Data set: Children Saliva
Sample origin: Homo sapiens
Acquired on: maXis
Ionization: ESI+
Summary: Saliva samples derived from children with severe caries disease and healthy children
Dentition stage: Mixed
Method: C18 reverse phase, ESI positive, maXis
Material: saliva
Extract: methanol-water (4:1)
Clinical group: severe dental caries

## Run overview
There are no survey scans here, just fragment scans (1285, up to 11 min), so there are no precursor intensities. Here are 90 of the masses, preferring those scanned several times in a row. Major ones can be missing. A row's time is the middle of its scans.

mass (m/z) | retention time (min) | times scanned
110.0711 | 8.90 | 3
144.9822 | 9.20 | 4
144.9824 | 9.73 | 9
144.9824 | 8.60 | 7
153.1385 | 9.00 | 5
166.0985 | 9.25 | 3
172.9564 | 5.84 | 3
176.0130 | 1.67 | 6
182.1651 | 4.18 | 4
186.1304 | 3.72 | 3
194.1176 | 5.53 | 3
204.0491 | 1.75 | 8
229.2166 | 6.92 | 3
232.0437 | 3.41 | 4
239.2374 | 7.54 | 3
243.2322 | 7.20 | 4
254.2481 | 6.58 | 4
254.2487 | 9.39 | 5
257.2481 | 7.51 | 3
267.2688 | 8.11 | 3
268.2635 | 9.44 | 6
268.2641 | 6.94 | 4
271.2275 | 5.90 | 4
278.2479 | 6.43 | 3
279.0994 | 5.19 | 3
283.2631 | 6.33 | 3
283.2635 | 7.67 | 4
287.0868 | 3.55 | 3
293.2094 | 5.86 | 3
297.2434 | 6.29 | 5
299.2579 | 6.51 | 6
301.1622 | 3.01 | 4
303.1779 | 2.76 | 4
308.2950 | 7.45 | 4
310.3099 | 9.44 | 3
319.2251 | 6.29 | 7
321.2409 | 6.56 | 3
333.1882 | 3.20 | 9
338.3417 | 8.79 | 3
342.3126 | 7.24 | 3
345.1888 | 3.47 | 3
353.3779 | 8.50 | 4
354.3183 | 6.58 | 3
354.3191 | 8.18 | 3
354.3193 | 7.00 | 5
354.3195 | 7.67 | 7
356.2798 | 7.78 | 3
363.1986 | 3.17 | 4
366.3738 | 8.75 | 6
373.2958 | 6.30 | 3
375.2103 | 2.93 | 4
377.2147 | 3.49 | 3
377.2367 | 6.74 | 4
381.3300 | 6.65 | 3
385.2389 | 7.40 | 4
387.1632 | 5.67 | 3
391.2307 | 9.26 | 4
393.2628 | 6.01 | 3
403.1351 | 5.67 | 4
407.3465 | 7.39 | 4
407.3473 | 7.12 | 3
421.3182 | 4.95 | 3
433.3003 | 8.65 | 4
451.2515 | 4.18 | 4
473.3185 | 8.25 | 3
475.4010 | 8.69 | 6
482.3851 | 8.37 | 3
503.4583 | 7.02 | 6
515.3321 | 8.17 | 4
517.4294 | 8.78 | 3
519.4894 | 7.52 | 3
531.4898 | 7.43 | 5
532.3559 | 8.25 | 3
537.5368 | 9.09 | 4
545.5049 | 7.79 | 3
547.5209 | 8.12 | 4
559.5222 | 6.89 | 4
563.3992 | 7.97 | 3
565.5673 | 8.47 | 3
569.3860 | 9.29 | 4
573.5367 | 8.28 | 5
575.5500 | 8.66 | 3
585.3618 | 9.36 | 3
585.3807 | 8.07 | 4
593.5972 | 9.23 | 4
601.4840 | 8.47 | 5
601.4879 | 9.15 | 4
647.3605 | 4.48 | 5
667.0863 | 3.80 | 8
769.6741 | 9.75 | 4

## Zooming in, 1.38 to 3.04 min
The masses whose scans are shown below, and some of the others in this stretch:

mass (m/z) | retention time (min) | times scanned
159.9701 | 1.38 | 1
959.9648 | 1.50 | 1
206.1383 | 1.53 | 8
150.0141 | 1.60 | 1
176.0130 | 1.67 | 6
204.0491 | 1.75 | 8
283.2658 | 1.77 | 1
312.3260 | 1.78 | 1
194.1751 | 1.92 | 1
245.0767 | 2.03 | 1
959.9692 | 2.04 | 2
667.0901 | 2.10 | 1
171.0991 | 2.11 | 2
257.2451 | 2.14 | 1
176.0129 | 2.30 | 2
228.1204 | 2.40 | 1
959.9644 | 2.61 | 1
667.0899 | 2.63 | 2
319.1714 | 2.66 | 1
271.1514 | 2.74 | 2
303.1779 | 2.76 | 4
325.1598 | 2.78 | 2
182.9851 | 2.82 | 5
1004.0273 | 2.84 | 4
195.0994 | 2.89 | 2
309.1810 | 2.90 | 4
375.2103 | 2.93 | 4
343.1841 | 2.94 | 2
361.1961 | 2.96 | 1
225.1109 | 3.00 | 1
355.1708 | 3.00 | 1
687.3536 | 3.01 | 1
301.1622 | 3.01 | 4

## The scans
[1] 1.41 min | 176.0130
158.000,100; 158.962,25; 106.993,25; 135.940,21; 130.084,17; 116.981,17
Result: Probably not a sample metabolite as such: iron adduct ion, FeC5H12O3+. A better scan would help confirm this. Estimated probability 0.71.

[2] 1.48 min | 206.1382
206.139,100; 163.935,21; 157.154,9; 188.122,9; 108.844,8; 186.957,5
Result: The ion is C9H20NO4+. A better scan would help confirm this.

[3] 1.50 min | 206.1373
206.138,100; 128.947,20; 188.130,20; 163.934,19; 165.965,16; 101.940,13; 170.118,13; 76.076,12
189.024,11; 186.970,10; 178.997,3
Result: Best ion formula, uncertain: C9H20NO4+. A better scan would help confirm this.

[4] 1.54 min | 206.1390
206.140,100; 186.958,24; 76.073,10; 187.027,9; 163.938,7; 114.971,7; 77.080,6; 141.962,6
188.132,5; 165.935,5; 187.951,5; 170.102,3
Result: Best ion formula, uncertain: C9H20NO4+.

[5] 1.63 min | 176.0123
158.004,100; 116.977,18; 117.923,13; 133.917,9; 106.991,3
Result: Probably not a sample metabolite as such: iron adduct ion, FeC5H12O3+. A better scan would help confirm this. Estimated probability 0.53.

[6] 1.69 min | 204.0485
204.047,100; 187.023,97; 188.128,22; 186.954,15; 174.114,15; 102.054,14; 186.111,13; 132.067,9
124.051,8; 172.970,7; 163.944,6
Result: Ranked ion formulas (unconfirmed): C8H11FNO2S+, score 0.77. The first would be C8H10FNO2S as [M+H]+.

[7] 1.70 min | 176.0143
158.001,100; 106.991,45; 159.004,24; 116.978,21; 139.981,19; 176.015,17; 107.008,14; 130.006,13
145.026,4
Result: Probably not a sample metabolite as such: iron adduct ion, FeC5H12O3+. A better scan would help confirm this. Estimated probability 0.68.

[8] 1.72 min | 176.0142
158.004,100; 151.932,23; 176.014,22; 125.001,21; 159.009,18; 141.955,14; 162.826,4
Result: Probably not a sample metabolite as such: iron adduct ion, FeC5H12O3+. A better scan would help confirm this. Estimated probability 0.56.

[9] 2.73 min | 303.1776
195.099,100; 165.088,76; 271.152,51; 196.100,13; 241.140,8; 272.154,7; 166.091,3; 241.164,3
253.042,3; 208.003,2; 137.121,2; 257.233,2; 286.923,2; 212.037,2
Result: The ion is C11H23N6O4+. Estimated probability 0.90.
Peak assignments: m/z 165.088 C6H9N6+; m/z 195.099 C9H13N3O2+•; m/z 241.140 C9H17N6O2+ (C2H6O2 lost); m/z 271.152 C10H19N6O3+ (CH4O lost)

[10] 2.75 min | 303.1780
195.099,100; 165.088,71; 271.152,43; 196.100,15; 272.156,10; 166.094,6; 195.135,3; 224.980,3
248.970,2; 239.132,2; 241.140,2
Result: The ion is C11H23N6O4+. Estimated probability 0.90.
Peak assignments: m/z 165.088 C6H9N6+; m/z 195.099 C9H13N3O2+•; m/z 271.152 C10H19N6O3+ (CH4O lost)

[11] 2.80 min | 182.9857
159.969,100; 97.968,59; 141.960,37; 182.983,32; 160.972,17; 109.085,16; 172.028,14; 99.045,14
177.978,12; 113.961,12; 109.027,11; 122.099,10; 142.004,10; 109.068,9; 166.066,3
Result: Reads as inorganic or metal-containing ion. Estimated probability 0.80.

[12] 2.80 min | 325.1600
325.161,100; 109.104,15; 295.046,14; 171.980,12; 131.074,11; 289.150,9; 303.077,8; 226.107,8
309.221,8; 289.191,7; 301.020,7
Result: Best ion formula, uncertain: C11H22N6NaO4+. Another ion of the same compound would help confirm this.

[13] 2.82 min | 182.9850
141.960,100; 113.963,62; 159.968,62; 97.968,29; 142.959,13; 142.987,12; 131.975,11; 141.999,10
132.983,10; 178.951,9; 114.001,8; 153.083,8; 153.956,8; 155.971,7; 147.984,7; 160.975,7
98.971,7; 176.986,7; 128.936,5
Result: Reads as inorganic or metal-containing ion. Estimated probability 0.80.

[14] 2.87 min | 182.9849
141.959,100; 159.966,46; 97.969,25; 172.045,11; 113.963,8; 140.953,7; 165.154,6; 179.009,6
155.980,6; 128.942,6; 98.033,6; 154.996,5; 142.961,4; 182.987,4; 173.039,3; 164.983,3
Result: Reads as inorganic or metal-containing ion. Estimated probability 0.80.

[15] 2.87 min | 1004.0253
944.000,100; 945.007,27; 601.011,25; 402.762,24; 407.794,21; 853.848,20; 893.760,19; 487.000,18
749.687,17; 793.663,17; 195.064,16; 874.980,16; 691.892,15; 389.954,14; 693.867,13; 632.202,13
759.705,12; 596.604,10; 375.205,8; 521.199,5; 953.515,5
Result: Neutral losses: C2H4O2 to 944.000, C5H7NO3 to 874.980.

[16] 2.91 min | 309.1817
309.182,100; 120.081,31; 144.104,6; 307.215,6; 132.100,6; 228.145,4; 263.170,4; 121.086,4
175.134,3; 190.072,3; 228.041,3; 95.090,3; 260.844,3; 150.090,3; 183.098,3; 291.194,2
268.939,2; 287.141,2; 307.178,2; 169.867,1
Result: Bestatin, CC(C)CC(NC(=O)C(O)C(N)Cc1ccccc1)C(=O)O or a close isomer (C16H24N2O4, [M+H]+). Estimated probability 0.95.
Ranked candidates for C16H24N2O4 [M+H]+: Bestatin, CC(C)CC(NC(=O)C(O)C(N)Cc1ccccc1)C(=O)O (44%); something else (56%)
Peak assignments: m/z 120.081 C8H10N+ (C8H15NO4 lost); m/z 150.090 C9H12NO+ (C7H13NO3 lost); m/z 175.134 C9H19O3+ (C7H6N2O lost)

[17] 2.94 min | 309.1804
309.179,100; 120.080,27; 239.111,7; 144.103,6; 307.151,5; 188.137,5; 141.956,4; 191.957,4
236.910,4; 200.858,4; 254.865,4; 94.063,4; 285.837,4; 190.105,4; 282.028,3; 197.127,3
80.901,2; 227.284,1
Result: [M+H]+ of C16H24N2O4; a weak lead is Bestatin, CC(C)CC(NC(=O)C(O)C(N)Cc1ccccc1)C(=O)O or something close to it.

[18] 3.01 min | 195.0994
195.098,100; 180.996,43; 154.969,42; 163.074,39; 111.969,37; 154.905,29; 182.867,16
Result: Best ion formula, uncertain: C7H11N6O+. Possibly formed in the source.

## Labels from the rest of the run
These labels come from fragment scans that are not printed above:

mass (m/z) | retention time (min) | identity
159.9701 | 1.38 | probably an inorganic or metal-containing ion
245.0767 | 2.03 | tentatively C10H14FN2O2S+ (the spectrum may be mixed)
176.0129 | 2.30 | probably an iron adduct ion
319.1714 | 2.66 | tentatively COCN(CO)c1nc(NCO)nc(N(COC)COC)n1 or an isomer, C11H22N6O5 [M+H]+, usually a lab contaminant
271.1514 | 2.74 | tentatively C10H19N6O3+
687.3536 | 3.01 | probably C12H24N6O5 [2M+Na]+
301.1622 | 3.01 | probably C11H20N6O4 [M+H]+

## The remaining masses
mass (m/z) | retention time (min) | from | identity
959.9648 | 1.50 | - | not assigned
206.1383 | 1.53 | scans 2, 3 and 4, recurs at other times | probably C9H20NO4+ (perhaps background, or a peak's tail)
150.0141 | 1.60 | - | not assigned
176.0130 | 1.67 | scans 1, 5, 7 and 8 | probably an iron adduct ion
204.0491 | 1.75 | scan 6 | not assigned
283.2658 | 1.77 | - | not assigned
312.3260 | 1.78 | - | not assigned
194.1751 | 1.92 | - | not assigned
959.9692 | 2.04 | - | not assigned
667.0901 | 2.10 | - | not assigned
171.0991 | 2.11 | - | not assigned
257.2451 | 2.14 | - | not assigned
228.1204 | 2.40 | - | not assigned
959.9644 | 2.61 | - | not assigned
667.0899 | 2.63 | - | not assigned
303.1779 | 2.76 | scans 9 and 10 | C11H23N6O4+
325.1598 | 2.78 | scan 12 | tentatively C11H22N6NaO4+
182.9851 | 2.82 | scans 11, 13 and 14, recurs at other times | probably an inorganic or metal-containing ion (perhaps background, or a peak's tail)
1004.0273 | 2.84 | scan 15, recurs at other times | not assigned (perhaps background, or a peak's tail)
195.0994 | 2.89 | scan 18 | tentatively C7H11N6O+
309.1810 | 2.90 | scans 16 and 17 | Bestatin or an isomer, C16H24N2O4 [M+H]+
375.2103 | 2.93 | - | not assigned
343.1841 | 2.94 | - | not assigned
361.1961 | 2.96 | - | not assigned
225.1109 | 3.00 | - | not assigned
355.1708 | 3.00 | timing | probably [M+Na]+ of the molecule that gives 687.3536 (C12H24N6O5)

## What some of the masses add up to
- At 3.01 min, 2 masses probably come from one molecule, C12H24N6O5: 687.3536 [2M+Na]+ and 355.1708 [M+Na]+.